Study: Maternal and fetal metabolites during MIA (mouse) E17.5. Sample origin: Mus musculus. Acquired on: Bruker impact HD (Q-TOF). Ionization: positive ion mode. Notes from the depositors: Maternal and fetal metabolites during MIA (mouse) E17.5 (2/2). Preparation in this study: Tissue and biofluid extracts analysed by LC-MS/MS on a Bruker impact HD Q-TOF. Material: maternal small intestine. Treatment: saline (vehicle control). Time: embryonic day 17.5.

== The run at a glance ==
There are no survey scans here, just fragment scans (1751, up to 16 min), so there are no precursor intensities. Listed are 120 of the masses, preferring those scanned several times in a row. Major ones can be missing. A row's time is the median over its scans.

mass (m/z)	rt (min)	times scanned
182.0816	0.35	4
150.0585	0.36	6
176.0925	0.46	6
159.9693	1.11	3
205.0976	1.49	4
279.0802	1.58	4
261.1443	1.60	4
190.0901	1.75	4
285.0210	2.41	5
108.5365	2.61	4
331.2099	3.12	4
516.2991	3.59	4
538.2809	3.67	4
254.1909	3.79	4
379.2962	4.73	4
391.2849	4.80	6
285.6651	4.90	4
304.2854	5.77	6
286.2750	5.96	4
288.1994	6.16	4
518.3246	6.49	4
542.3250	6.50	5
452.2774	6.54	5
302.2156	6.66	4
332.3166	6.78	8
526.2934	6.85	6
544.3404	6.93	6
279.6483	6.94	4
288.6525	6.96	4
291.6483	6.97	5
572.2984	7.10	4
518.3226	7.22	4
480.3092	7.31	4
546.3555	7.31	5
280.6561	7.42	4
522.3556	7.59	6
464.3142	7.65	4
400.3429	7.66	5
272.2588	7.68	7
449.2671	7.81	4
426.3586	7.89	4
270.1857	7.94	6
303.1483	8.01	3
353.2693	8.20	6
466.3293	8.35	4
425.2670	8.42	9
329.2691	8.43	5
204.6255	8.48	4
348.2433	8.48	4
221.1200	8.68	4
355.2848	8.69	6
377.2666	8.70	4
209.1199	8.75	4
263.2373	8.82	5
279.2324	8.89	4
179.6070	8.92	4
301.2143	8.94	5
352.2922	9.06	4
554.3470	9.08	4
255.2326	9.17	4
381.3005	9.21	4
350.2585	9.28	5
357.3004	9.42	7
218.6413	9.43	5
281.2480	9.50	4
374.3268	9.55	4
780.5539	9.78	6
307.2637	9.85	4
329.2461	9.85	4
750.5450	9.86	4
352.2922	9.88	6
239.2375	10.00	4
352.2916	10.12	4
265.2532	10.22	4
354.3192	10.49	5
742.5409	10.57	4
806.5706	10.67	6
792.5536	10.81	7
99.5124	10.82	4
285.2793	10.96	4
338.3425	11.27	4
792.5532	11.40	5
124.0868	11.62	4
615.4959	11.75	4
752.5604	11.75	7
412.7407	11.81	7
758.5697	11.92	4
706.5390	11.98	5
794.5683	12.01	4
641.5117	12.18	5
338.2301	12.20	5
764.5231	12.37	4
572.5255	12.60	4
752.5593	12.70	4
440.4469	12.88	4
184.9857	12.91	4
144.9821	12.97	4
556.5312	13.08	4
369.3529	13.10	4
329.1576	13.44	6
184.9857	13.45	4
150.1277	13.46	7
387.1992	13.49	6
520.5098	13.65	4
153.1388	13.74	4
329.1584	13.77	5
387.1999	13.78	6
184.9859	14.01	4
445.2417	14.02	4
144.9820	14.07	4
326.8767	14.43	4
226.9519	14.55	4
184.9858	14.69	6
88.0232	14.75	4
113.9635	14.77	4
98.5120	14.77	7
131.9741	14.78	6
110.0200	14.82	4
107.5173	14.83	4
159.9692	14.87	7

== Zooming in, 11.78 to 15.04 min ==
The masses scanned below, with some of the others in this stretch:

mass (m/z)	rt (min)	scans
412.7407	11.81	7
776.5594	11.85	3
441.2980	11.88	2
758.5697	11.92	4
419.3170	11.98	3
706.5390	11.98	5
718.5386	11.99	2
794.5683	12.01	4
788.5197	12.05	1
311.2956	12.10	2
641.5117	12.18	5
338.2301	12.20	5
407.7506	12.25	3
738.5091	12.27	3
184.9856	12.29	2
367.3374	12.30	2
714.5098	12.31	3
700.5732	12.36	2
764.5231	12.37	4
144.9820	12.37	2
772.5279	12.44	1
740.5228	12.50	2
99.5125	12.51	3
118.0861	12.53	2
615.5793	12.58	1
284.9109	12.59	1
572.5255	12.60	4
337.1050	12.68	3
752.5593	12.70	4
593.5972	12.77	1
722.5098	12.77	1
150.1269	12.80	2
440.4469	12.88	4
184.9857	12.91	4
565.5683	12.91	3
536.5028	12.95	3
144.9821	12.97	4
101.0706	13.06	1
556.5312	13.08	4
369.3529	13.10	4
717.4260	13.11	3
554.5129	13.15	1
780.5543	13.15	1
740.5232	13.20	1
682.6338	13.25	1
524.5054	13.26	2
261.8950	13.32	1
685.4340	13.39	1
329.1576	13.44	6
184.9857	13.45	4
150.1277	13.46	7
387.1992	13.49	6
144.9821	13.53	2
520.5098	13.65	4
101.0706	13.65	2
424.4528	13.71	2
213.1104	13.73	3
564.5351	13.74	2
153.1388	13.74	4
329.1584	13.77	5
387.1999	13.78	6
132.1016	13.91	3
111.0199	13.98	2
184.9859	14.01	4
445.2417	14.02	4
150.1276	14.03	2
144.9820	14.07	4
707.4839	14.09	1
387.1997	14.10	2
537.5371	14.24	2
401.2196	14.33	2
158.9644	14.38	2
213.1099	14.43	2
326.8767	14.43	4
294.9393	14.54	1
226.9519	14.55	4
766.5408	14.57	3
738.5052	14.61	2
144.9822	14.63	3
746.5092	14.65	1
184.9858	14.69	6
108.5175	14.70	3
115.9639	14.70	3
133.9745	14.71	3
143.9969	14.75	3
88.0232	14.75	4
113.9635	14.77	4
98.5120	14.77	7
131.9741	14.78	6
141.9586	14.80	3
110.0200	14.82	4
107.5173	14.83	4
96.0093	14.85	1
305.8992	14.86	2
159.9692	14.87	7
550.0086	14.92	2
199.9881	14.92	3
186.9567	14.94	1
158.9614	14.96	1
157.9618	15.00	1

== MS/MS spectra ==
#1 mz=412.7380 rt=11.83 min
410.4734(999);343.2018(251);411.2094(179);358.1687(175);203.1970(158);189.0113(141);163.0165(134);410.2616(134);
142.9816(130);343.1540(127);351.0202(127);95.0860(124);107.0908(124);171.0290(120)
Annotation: Fragments with one fitting formula: 171.0290 C7H7O5+, 95.0860 C7H11+. Formula: undetermined. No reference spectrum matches.

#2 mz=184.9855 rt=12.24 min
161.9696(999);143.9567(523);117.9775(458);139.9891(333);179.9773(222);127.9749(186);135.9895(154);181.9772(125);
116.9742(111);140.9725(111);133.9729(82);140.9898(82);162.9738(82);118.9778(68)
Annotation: Likely inorganic or metal-containing ion. Confidence 0.80.

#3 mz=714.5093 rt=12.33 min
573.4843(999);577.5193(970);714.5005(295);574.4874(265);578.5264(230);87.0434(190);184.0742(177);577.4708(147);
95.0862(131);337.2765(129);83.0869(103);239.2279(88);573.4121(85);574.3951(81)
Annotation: Composition C39H73NO8P+; not identified further. Confidence 1.00. Class: Glycerophospholipids.
Annotated peaks:
  87.0434 C4H7O2+
  95.0862 C7H11+
  184.0742 C5H15NO4P+
  337.2765 C24H35N+•
  577.4708 C35H63NO5+•
  577.5193 C37H69O4+ (loss of C2H4NO4P)
  714.5005 C39H73NO8P+ (precursor)

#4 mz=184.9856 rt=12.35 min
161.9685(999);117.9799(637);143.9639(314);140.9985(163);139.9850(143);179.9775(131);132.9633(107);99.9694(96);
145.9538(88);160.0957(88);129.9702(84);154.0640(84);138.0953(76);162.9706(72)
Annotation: Likely inorganic or metal-containing ion. Confidence 0.80.

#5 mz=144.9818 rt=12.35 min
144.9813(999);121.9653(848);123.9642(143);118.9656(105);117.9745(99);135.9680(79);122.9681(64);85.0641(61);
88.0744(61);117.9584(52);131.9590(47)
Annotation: Likely inorganic or metal-containing ion. Confidence 0.80.

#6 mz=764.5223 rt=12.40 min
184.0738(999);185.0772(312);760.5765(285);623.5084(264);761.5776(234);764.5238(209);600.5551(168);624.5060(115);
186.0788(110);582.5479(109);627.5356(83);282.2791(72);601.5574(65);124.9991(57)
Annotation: Composition C43H75NO8P+; not identified further.

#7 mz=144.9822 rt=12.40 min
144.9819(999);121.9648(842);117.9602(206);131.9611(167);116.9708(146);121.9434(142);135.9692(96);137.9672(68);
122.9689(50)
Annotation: Likely inorganic or metal-containing ion. Confidence 0.80.

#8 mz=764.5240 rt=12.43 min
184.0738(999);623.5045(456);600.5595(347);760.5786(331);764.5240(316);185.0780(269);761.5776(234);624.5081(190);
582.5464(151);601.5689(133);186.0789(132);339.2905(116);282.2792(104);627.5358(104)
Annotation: Best ion formula, uncertain: C43H75NO8P+.

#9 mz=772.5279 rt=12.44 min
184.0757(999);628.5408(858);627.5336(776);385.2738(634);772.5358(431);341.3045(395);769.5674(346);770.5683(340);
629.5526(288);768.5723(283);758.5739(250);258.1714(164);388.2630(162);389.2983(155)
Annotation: Best ion formula, uncertain: C45H75NO7P+. Confidence 0.59. Class: Glycerophospholipids.
Annotated peaks:
  184.0757 C12H10NO+
  341.3045 C21H41O3+
  385.2738 C25H37O3+
  388.2630 C27H34NO+
  627.5336 C41H71O4+ (loss of C4H4NO3P)
  628.5408 C41H72O4+•
  772.5358 C45H75NO7P+ (precursor)

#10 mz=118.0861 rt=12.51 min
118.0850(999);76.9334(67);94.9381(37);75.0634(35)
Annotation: Best ion formula, uncertain: C5H12NO2+. A better scan would help confirm this.

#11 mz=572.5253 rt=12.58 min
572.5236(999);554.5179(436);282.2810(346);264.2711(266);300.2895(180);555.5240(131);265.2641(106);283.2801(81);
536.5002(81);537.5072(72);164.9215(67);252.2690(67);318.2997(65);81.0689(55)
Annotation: Composition C34H70NO5+; not identified further. A better scan would help confirm this.

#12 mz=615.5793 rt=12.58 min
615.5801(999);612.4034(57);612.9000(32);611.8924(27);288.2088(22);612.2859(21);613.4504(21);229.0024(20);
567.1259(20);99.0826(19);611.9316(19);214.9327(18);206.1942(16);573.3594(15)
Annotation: Best ion formula, uncertain: C38H76N2NaO2+. This ion alone may not settle the call.

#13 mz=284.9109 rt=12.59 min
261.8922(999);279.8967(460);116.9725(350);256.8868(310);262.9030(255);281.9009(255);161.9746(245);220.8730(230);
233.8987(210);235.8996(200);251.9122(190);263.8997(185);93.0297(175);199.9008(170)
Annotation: Likely inorganic or metal-containing ion. Confidence 0.65.

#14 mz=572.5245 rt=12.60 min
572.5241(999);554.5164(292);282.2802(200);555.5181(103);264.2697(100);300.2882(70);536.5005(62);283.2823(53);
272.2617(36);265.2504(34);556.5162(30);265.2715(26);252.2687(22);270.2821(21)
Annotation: Composition C34H70NO5+; not identified further. A better scan would help confirm this.

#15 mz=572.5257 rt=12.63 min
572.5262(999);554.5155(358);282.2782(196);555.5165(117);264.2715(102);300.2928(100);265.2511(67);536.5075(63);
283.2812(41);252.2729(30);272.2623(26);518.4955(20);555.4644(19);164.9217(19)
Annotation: Composition C34H70NO5+; not identified further. A better scan would help confirm this.

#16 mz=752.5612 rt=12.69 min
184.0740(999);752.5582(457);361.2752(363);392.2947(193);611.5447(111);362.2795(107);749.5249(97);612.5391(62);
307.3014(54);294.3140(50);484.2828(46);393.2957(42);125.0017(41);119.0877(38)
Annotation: Composition C43H79NO7P+; not identified further. Confidence 0.97. Class: Glycerophospholipids. A better scan would help confirm this.
Annotated peaks:
  184.0740 C5H15NO4P+
  392.2947 C27H38NO+
  484.2828 C25H43NO6P+
  752.5582 C43H79NO7P+ (precursor)

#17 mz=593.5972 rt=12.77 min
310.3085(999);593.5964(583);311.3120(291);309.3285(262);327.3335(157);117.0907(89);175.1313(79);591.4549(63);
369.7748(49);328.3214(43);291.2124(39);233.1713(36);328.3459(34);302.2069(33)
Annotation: Composition C38H77N2O2+; not identified further. A better scan would help confirm this.

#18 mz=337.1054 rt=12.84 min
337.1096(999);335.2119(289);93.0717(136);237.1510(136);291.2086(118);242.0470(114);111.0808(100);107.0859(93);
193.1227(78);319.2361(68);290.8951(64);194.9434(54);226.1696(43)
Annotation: Fragments with one fitting formula: 111.0808 C7H11O+, 107.0859 C8H11+. Formula: undetermined. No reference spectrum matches.

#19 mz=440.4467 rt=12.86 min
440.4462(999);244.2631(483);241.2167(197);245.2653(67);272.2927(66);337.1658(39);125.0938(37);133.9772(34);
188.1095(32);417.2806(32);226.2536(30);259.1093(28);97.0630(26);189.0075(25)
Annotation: Best ion formula, uncertain: C28H58NO2+. Confidence 0.84.
Annotated peaks:
  226.2536 C15H32N+
  241.2167 C15H29O2+ (loss of C13H29N)
  244.2631 C15H34NO+ (loss of C13H24O)
  440.4462 C28H58NO2+ (precursor)

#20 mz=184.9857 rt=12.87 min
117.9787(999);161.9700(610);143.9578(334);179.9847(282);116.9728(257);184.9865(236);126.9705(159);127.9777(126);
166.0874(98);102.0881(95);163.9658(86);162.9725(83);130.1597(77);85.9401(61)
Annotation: Likely inorganic or metal-containing ion. Confidence 0.80.

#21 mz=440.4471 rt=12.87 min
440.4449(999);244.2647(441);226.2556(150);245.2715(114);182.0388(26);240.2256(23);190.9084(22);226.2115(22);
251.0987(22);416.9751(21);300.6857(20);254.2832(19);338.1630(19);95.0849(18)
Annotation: Best ion formula, uncertain: C28H58NO2+.

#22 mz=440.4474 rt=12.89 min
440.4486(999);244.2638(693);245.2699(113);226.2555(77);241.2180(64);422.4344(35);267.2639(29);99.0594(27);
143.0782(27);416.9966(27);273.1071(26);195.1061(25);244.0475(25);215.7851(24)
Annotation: Best ion formula, uncertain: C28H58NO2+. A better scan would help confirm this. Confidence 0.78.
Annotated peaks:
  244.2638 C15H34NO+ (loss of C13H24O)
  422.4344 C28H56NO+ (loss of H2O)
  440.4486 C28H58NO2+ (precursor)

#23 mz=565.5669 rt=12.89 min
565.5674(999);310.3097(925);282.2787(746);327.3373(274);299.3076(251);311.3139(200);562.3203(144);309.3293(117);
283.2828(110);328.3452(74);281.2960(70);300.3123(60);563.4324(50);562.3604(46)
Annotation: Likely N-[2-(hexadecanoylamino)ethyl]octadecanamide, CCCCCCCCCCCCCCCCCC(=O)NCCNC(=O)CCCCCCCCCCCCCCC or a close isomer (C36H72N2O2, [M+H]+). Confidence 0.74. Class: Fatty Acyls. A better scan would help confirm this.
Annotated peaks:
  281.2960 C18H37N2+
  282.2787 C18H36NO+
  310.3097 C20H40NO+
  327.3373 C20H43N2O+
  565.5674 C36H73N2O2+ (precursor)

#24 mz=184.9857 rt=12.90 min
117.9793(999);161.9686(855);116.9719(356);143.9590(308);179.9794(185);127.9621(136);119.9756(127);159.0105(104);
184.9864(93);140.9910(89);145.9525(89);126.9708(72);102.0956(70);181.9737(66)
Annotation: Likely inorganic or metal-containing ion. Confidence 0.80.

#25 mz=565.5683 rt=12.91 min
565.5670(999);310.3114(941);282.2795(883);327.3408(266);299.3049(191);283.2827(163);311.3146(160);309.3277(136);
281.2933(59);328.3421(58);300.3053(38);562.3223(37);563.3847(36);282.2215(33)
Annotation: Tentatively N-[2-(hexadecanoylamino)ethyl]octadecanamide, CCCCCCCCCCCCCCCCCC(=O)NCCNC(=O)CCCCCCCCCCCCCCC or a related isomer (C36H72N2O2, [M+H]+). Confidence 0.52.
Annotated peaks:
  282.2795 C18H36NO+
  299.3049 C18H39N2O+
  310.3114 C20H40NO+
  565.5670 C36H73N2O2+ (precursor)
Chance of each structure for C36H72N2O2 [M+H]+:
  N-[2-(hexadecanoylamino)ethyl]octadecanamide, CCCCCCCCCCCCCCCCCC(=O)NCCNC(=O)CCCCCCCCCCCCCCC: 42%
  other: 58%

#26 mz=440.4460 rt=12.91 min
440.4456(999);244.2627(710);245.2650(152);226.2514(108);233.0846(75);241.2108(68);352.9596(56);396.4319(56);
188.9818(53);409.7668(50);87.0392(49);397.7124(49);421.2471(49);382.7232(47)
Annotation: Best ion formula, uncertain: C28H58NO2+. Confidence 0.54.
Annotated peaks:
  244.2627 C15H34NO+ (loss of C13H24O)
  440.4456 C28H58NO2+ (precursor)

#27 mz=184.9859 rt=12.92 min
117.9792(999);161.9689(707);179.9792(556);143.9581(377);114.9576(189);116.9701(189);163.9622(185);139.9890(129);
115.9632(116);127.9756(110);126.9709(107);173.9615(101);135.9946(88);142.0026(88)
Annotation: Likely inorganic or metal-containing ion. Confidence 0.80.

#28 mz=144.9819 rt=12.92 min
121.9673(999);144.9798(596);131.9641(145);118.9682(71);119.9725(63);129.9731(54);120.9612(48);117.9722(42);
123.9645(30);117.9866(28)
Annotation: Likely inorganic or metal-containing ion. Confidence 0.80.

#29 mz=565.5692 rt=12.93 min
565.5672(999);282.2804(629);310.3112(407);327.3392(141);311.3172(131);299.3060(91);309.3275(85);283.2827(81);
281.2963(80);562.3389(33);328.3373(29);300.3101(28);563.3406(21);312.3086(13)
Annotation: Composition C36H73N2O2+; not identified further.

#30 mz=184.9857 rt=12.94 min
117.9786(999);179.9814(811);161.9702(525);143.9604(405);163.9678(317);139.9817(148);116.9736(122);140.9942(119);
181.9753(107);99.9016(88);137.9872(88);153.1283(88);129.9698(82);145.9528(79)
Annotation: Likely inorganic or metal-containing ion. Confidence 0.80.

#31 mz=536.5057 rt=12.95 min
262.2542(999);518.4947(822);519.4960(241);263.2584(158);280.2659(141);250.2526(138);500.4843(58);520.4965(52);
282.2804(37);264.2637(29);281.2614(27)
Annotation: Composition C34H66NO3+; not identified further.

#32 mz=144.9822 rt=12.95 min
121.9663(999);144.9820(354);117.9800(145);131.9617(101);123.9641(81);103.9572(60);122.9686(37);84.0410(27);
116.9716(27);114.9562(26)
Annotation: Likely inorganic or metal-containing ion. Confidence 0.80.

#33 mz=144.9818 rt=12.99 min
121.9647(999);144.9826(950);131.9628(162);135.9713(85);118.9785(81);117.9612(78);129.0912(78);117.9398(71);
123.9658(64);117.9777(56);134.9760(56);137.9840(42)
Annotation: Likely inorganic or metal-containing ion. Confidence 0.80.

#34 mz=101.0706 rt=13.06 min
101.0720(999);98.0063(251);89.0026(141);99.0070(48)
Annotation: Best ion formula, uncertain: C4H9N2O+. A better scan would help confirm this.

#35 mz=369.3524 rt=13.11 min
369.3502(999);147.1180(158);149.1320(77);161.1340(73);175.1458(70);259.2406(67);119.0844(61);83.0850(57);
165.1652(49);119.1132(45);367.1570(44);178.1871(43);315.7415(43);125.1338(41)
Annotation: Best ion formula, uncertain: C27H45+.

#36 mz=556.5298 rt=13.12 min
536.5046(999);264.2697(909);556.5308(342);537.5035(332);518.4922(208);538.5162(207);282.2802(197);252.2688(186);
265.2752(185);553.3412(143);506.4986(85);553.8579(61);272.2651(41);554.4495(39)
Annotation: Best ion formula, uncertain: C34H70NO4+.

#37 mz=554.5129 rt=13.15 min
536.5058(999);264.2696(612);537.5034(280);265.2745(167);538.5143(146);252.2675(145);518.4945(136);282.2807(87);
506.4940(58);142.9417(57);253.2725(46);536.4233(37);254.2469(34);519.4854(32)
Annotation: Best ion formula, uncertain: C34H68NO4+. A better scan would help confirm this.

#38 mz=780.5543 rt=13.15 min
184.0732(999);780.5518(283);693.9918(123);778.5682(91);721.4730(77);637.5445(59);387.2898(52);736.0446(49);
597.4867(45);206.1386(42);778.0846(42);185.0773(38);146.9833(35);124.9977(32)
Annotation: C44H79NO8P+; most likely C44H78NO8P as [M+H]+. No structure assigned. Confidence 0.98. Class: Glycerophospholipids.
Annotated peaks:
  184.0732 C5H15NO4P+
  206.1386 C9H20NO4+
  387.2898 C25H39O3+
  780.5518 C44H79NO8P+ (precursor)

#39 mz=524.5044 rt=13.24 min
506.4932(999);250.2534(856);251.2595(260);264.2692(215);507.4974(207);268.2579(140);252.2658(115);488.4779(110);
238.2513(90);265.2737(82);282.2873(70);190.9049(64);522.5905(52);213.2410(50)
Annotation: Best ion formula, uncertain: C33H66NO3+. This spectrum alone may not be enough to confirm it. Confidence 0.64.
Annotated peaks:
  250.2534 C17H32N+
  264.2692 C18H34N+
  506.4932 C33H64NO2+ (loss of H2O)

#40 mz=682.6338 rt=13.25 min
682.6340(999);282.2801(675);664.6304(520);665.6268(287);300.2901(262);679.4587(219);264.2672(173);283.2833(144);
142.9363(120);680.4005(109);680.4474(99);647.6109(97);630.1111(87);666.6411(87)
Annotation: Probably Cer 42:1;O4, C42H83NO5, as [M+H]+.

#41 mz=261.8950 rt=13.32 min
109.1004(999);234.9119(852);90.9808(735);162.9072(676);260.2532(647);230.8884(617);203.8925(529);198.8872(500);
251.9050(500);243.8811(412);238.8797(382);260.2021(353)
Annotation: Likely inorganic or metal-containing ion. Confidence 0.65.

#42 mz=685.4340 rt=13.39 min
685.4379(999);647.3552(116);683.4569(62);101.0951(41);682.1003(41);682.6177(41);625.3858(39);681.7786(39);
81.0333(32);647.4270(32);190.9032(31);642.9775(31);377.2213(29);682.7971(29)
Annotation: Best ion formula, uncertain: C42H63NaO4P+. This ion alone may not settle the call.

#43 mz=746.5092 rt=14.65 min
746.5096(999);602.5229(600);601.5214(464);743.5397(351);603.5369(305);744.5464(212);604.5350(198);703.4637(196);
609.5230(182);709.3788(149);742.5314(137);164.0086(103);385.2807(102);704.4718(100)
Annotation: Best ion formula, uncertain: C41H74NNaO7P+. Confidence 0.86. Class: Glycerophospholipids. This ion alone may not settle the call.
Annotated peaks:
  164.0086 C2H8NNaO4P+
  603.5369 C39H71O4+ (loss of C2H3NNaO3P)
  609.5230 C39H70NaO3+ (loss of C2H4NO4P)
  746.5096 C41H74NNaO7P+ (precursor)

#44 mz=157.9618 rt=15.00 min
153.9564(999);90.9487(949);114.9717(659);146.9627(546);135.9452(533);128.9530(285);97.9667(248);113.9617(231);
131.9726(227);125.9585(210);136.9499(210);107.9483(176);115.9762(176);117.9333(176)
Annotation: Likely inorganic or metal-containing ion. Confidence 0.65.

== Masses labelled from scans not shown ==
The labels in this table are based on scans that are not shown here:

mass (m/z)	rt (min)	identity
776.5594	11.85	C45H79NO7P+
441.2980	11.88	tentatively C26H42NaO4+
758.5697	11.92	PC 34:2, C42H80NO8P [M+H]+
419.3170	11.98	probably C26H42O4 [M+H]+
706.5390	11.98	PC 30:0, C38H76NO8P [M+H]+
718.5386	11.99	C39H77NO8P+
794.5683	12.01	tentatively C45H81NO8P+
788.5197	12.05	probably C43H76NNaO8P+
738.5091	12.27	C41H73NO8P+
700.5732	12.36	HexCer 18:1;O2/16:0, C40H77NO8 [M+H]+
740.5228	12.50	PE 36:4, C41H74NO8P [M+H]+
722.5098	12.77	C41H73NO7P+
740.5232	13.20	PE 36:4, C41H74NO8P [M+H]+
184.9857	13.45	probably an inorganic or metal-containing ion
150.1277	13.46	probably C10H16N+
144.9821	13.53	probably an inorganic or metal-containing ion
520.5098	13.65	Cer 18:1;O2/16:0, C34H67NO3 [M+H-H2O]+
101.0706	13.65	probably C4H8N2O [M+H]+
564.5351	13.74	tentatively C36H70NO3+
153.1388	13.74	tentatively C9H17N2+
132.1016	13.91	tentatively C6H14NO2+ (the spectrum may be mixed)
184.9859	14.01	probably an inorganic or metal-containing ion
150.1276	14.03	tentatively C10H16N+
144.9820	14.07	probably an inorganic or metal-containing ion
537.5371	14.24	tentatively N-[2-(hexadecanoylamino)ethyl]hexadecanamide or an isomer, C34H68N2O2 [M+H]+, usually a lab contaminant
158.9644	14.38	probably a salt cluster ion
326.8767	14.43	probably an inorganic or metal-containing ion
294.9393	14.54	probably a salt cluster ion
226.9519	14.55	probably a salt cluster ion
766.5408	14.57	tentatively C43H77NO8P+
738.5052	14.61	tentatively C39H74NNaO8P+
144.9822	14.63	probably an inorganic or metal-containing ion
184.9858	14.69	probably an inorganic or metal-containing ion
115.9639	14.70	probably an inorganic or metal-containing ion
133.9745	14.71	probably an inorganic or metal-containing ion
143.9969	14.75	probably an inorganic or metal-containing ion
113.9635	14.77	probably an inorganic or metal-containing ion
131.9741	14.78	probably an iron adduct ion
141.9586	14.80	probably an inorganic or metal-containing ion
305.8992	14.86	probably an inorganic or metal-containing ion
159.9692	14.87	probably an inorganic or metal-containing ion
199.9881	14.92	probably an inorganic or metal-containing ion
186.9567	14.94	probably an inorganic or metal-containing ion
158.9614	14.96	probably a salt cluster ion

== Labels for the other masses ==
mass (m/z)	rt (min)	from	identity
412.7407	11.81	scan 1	unassigned
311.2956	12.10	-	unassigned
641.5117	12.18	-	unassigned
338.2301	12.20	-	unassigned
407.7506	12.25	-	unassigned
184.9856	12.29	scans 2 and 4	probably an inorganic or metal-containing ion
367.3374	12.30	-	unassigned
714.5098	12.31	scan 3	C39H73NO8P+
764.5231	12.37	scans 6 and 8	probably C43H75NO8P+
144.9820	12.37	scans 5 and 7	probably an inorganic or metal-containing ion
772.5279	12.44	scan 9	tentatively C45H75NO7P+
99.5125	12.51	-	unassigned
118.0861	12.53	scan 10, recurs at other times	tentatively C5H12NO2+ (perhaps background, or a peak's tail)
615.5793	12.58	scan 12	tentatively C38H76N2NaO2+
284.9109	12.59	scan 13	probably an inorganic or metal-containing ion
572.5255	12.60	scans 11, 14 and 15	probably C34H70NO5+
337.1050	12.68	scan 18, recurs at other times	unassigned (perhaps background, or a peak's tail)
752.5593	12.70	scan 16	probably C43H79NO7P+
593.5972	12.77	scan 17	probably C38H77N2O2+
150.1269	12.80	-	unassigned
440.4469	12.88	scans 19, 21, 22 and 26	tentatively C28H58NO2+
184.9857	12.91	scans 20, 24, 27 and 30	probably an inorganic or metal-containing ion
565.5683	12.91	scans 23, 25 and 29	likely N-[2-(hexadecanoylamino)ethyl]octadecanamide or an isomer, C36H72N2O2 [M+H]+, usually a lab contaminant
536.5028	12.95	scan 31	probably C34H66NO3+
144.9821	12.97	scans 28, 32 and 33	probably an inorganic or metal-containing ion
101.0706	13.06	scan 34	tentatively C4H9N2O+
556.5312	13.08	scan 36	tentatively C34H70NO4+
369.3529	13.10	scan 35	tentatively C27H45+
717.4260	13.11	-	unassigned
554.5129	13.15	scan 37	tentatively C34H68NO4+
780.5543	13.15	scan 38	probably C44H78NO8P [M+H]+
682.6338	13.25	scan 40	likely Cer 42:1;O4, C42H83NO5 [M+H]+
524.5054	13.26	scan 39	tentatively C33H66NO3+
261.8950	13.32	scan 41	probably an inorganic or metal-containing ion
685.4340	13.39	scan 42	tentatively C42H63NaO4P+
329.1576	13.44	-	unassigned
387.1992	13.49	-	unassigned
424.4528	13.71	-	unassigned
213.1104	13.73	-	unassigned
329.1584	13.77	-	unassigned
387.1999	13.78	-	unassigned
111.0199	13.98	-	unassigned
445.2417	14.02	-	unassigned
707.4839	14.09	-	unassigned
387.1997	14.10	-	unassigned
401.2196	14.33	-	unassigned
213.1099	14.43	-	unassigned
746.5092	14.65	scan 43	tentatively C41H74NNaO7P+
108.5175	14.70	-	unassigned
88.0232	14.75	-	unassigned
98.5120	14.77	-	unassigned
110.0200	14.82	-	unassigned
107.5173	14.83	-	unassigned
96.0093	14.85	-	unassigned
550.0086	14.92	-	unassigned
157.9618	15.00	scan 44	probably an inorganic or metal-containing ion